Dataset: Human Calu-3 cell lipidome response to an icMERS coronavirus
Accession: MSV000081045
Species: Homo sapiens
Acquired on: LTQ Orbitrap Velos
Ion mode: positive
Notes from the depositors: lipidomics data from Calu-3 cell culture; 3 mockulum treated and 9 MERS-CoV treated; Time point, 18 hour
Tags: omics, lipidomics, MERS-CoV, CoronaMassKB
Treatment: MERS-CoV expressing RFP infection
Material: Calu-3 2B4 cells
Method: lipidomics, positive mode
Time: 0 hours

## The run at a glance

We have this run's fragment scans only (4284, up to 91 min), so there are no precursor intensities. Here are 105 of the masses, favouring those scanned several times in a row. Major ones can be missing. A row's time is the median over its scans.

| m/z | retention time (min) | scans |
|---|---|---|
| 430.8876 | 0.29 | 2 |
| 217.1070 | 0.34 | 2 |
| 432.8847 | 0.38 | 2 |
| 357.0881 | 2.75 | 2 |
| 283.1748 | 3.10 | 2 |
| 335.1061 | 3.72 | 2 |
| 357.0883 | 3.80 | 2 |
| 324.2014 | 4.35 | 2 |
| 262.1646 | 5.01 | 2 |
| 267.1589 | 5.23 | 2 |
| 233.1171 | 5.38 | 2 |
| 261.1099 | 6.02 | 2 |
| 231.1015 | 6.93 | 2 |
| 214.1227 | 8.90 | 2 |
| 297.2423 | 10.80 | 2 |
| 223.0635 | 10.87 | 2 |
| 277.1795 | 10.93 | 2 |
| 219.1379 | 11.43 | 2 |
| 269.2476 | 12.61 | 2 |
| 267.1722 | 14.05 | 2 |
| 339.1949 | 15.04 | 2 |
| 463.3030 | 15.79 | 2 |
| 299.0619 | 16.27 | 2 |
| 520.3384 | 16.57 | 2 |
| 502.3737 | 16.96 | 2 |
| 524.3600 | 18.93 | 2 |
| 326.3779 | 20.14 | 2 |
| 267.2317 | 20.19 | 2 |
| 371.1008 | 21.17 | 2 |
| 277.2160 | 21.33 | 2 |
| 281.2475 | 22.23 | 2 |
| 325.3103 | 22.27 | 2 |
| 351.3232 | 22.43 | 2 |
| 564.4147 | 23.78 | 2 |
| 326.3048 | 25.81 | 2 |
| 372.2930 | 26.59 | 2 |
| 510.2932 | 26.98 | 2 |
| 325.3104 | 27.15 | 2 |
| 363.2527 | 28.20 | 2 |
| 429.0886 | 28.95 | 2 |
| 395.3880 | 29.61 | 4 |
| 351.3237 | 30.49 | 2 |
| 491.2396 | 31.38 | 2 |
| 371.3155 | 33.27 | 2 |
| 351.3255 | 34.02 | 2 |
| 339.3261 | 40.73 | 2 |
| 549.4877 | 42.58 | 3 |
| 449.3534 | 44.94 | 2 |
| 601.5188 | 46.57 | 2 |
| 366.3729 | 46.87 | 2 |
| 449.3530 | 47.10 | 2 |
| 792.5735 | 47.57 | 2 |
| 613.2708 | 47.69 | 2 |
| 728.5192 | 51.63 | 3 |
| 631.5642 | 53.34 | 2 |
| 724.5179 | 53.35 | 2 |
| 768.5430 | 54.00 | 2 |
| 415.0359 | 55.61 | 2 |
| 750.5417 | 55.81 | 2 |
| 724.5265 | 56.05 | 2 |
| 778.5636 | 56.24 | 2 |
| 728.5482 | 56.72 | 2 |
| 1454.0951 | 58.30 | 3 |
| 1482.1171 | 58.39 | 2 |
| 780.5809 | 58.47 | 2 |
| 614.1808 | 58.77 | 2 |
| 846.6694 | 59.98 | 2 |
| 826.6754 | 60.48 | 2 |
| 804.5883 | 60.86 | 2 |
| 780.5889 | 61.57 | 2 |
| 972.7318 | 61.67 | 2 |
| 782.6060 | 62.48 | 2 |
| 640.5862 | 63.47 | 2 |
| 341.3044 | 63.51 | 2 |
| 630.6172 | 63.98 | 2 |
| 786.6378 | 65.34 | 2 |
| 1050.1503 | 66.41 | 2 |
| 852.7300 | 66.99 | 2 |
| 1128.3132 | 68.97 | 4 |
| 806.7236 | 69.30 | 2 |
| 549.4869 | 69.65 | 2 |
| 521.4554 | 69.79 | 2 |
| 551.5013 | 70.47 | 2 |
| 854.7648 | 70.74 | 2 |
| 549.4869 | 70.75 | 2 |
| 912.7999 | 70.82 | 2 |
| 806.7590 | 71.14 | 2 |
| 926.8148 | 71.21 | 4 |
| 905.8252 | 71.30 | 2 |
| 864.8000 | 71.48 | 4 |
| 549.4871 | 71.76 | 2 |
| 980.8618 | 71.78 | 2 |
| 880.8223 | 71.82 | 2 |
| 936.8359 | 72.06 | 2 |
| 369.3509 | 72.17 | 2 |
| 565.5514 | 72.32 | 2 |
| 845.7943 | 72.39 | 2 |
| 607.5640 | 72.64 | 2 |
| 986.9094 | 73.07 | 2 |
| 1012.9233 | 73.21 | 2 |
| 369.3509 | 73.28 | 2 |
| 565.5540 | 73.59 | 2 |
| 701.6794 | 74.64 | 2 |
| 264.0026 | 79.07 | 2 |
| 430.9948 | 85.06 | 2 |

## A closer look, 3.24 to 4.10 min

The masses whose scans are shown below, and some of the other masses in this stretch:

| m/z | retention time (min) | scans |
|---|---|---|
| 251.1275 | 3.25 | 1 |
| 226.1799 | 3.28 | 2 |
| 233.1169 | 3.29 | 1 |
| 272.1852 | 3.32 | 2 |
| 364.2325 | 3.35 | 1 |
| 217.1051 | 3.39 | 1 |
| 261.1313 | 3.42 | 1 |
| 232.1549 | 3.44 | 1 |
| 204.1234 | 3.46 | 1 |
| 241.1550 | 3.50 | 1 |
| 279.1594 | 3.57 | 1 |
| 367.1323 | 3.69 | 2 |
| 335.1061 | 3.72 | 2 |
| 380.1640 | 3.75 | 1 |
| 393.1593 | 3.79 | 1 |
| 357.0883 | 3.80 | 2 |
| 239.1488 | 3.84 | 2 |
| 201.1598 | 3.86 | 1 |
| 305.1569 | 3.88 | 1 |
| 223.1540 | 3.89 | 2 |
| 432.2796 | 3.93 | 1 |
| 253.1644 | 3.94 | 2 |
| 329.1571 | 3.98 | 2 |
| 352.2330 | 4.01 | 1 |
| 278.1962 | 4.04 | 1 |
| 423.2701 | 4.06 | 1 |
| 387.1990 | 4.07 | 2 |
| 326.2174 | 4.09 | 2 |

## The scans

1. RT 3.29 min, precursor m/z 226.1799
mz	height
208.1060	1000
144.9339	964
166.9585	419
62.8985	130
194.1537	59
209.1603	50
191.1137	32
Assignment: Tentative composition C13H24NO2+. A better scan would help confirm this. Some main peaks are unassigned, so the spectrum may be mixed.

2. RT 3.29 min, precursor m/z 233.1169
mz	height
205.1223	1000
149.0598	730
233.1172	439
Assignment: Tentatively 5-(4-ethoxyphenyl)-3-methyl-5-oxopentanoic acid, CCOc1ccc(C(=O)CC(C)CC(=O)O)cc1 or a related isomer (C14H18O4, [M+H-H2O]+). Likely class: Organooxygen compounds.
Ranked candidates for C14H18O4 [M+H-H2O]+:
0.29 5-(4-ethoxyphenyl)-3-methyl-5-oxopentanoic acid, CCOc1ccc(C(=O)CC(C)CC(=O)O)cc1
0.71 not listed
Assigned peaks:
149.0598 C9H9O2+ loss of C5H8O
205.1223 C13H17O2+ loss of CO
233.1172 precursor

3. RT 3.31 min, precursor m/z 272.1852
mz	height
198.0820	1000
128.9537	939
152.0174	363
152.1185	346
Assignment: Tentative composition C14H26NO4+. A better scan would help confirm this.

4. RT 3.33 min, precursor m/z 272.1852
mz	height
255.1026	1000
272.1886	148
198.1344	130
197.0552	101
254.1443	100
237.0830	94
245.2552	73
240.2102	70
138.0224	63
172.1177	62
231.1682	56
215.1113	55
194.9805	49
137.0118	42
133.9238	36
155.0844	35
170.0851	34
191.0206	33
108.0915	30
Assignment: Tentative composition C14H26NO4+. A better scan would help confirm this. Some main peaks are unassigned, so the spectrum may be mixed.

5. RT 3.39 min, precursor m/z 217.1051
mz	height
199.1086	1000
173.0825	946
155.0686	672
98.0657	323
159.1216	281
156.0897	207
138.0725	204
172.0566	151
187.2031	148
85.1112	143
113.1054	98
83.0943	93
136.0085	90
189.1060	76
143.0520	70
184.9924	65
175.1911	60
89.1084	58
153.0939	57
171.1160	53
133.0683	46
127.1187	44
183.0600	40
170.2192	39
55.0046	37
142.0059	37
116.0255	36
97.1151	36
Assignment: Tentative composition C9H14N4NaO+. A better scan would help confirm this. Some main peaks are unassigned, so the spectrum may be mixed.

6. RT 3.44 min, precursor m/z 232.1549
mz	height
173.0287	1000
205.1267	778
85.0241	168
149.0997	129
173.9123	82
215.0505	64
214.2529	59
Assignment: Tentative composition C11H22NO4+. A better scan would help confirm this. Some main peaks are unassigned, so the spectrum may be mixed.

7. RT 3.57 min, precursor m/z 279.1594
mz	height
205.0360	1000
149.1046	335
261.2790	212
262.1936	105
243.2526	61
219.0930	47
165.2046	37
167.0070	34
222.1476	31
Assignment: Tentative composition C16H23O4+. A better scan would help confirm this. Some main peaks are unassigned, so the spectrum may be mixed.

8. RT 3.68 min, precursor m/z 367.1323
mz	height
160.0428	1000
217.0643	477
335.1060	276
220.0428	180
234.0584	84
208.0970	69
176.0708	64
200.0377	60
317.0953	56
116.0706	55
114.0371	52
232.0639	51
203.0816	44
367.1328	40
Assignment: [M+H]+ of C17H22N2O5S, probably COC(=O)C(NC(=O)Cc1ccccc1)C1NC(C(=O)O)C(C)(C)S1. Likely class: Carboxylic acids and derivatives.
Ranked candidates for C17H22N2O5S [M+H]+:
0.72 COC(=O)C(NC(=O)Cc1ccccc1)C1NC(C(=O)O)C(C)(C)S1
0.28 not listed
Assigned peaks:
114.0371 C5H8NS+
116.0706 C5H10NO2+
160.0428 C6H10NO2S+ from *C1NC(C(=O)O)C(C)(C)S1
176.0708 C10H10NO2+
200.0377 C8H10NO3S+
203.0816 C11H11N2O2+
208.0970 C11H14NO3+ from *C(NC(=O)Cc1ccccc1)C(=O)OC
220.0428 C11H10NO2S+
232.0639 C9H14NO4S+ from *C(C(=O)OC)C1NC(C(=O)O)C(C)(C)S1
234.0584 C12H12NO2S+
317.0953 C16H17N2O3S+
335.1060 C16H19N2O4S+ loss of CH4O
367.1328 precursor

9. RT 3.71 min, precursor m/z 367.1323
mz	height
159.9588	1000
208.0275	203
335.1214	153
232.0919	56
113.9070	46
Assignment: The ion is C17H23N2O5S+. A better scan would help confirm this.

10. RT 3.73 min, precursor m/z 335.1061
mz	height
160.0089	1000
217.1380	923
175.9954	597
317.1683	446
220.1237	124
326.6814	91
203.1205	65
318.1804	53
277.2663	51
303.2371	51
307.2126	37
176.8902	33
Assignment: The ion is C16H19N2O4S+. A better scan would help confirm this. Some main peaks are unassigned, so the spectrum may be mixed.

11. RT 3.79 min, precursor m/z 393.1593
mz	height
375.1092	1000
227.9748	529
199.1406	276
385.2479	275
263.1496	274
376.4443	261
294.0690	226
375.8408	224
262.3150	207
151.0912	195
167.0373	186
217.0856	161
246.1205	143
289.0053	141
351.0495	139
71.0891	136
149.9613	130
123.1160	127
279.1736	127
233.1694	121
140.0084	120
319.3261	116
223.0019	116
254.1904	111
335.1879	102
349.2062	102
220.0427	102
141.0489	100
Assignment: No confident formula. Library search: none.

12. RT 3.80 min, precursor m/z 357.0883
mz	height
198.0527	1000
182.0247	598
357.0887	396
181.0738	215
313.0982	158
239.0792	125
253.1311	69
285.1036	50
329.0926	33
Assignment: [M+Na]+ of C16H18N2O4S; probably Penicillin G, CC1(C)SC2C(NC(=O)Cc3ccccc3)C(=O)N2C1C(=O)O or a near isomer. Likely class: Peptidomimetics.
Assigned peaks:
181.0738 C10H10N2Na+
182.0247 C6H9NNaO2S+
198.0527 C10H9NNaO2+
239.0792 C12H12N2NaO2+
253.1311 C14H18N2NaO+
285.1036 C14H18N2NaOS+ loss of C2O3
313.0982 C15H18N2NaO2S+ loss of CO2
357.0887 precursor

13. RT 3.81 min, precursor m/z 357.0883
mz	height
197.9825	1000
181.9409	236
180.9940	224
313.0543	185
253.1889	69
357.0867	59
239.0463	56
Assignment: [M+Na]+ of C16H18N2O4S; probably Penicillin G, CC1(C)SC2C(NC(=O)Cc3ccccc3)C(=O)N2C1C(=O)O or a near isomer. Likely class: Peptidomimetics. A better scan would help confirm this.
Assigned peaks:
180.9940 C6H6NaO3S+
197.9825 C5H5NNaO4S+
239.0463 C8H12N2NaO3S+
357.0867 precursor

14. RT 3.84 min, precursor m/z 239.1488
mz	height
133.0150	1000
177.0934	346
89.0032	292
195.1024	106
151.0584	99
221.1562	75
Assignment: The ion is C10H23O6+. A better scan would help confirm this. Some main peaks are unassigned, so the spectrum may be mixed.

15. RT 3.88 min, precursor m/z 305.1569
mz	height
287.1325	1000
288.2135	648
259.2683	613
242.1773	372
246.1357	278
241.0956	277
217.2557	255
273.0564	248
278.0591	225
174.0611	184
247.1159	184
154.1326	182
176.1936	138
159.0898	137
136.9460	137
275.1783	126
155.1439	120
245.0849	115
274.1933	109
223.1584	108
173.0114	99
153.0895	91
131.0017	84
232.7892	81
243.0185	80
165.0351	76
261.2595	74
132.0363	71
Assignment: The ion is C12H26NaO7+. Another ion of the same compound would help confirm this.

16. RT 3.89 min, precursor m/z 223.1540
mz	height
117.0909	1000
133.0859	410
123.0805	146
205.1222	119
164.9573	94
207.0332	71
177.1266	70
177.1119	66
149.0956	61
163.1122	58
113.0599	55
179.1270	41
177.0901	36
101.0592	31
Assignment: Tentatively 3,6,9,12-Tetraoxatetradecan-1-ol, CCOCCOCCOCCOCCO (C10H22O5, [M+H]+). Likely class: Organooxygen compounds.
Ranked candidates for C10H22O5 [M+H]+:
0.67 3,6,9,12-Tetraoxatetradecan-1-ol, CCOCCOCCOCCOCCO
0.33 not listed
Assigned peaks:
113.0599 C6H9O2+
117.0909 C6H13O2+
123.0805 C8H11O+
133.0859 C6H13O3+ loss of C4H10O2
177.1119 C8H17O4+ loss of C2H6O
179.1270 C8H19O4+ loss of C2H4O

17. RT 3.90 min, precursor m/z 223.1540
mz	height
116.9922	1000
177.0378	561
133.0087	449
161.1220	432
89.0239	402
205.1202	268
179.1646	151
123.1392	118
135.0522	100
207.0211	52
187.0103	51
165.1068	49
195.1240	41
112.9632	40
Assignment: The ion is C10H23O5+. A better scan would help confirm this. Some main peaks are unassigned, so the spectrum may be mixed.

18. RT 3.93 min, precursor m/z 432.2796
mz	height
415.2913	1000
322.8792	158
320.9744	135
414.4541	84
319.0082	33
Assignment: Tentative composition C18H42NO10+. A better scan would help confirm this. Some main peaks are unassigned, so the spectrum may be mixed.

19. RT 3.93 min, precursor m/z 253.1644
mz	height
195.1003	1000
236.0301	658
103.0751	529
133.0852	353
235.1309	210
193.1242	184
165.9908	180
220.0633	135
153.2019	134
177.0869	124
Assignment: The ion is C11H25O6+. A better scan would help confirm this.

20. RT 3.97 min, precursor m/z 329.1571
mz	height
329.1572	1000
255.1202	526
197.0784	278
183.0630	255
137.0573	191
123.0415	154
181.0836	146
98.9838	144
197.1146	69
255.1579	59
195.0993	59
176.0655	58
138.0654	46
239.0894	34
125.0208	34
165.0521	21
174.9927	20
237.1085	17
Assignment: Mass differences fit C2H2O3 to 255.1579, C5H8O4 to 197.1146. Formula candidates: C14H26NaO7+, score 0.14. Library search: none.

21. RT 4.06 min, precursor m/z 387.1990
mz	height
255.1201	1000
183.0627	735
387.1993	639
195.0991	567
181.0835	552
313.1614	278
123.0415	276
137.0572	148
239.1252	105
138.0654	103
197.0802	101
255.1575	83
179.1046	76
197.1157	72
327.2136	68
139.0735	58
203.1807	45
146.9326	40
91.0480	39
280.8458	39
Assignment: C17H32NaO8+; most likely C17H32O8 as [M+Na]+. No structure assigned.
Assigned peaks:
123.0415 C5H8NaO2+
137.0572 C6H10NaO2+
139.0735 C6H12NaO2+
179.1046 C9H16NaO2+
181.0835 C8H14NaO3+
183.0627 C7H12NaO4+
195.0991 C9H16NaO3+
197.0802 C10H13O4+
197.1157 C9H18NaO3+
239.1252 C11H20NaO4+
255.1201 C11H20NaO5+
255.1575 C12H24NaO4+
313.1614 C14H26NaO6+ loss of C3H6O2
387.1993 precursor

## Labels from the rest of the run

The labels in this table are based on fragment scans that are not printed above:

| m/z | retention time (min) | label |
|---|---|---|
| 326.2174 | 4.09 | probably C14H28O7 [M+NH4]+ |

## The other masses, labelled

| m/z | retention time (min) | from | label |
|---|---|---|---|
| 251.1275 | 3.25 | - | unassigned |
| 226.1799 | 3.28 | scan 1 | tentatively C13H24NO2+ (the spectrum may be mixed) |
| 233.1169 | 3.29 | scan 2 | tentatively 5-(4-ethoxyphenyl)-3-methyl-5-oxopentanoic acid or an isomer, C14H18O4 [M+H-H2O]+ |
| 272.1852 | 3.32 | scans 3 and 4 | tentatively C14H26NO4+ |
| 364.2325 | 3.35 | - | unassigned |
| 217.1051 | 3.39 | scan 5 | tentatively C9H14N4NaO+ (the spectrum may be mixed) |
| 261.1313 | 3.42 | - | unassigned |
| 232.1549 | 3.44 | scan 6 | tentatively C11H22NO4+ (the spectrum may be mixed) |
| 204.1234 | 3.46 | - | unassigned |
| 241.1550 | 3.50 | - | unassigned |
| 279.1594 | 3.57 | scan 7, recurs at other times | tentatively C16H23O4+ (the spectrum may be mixed) (perhaps background, or a peak's tail) |
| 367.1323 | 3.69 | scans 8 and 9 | likely COC(=O)C(NC(=O)Cc1ccccc1)C1NC(C(=O)O)C(C)(C)S1, C17H22N2O5S [M+H]+ |
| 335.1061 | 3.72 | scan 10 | probably C16H19N2O4S+ (the spectrum may be mixed) |
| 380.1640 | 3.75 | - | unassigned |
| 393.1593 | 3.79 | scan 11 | unassigned |
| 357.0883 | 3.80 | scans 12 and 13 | likely Penicillin G or an isomer, C16H18N2O4S [M+Na]+ |
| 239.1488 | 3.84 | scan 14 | probably C10H23O6+ (the spectrum may be mixed) |
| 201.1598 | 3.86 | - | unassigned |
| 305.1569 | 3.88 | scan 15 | probably C12H26NaO7+ |
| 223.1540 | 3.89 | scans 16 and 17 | tentatively 3,6,9,12-Tetraoxatetradecan-1-ol, C10H22O5 [M+H]+, usually a lab contaminant |
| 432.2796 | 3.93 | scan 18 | tentatively C18H42NO10+ (the spectrum may be mixed) |
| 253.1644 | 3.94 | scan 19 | probably C11H25O6+ |
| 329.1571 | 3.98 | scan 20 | unassigned |
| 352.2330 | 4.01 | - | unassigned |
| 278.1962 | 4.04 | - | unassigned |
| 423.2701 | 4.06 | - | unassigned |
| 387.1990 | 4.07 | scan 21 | probably C17H32O8 [M+Na]+ |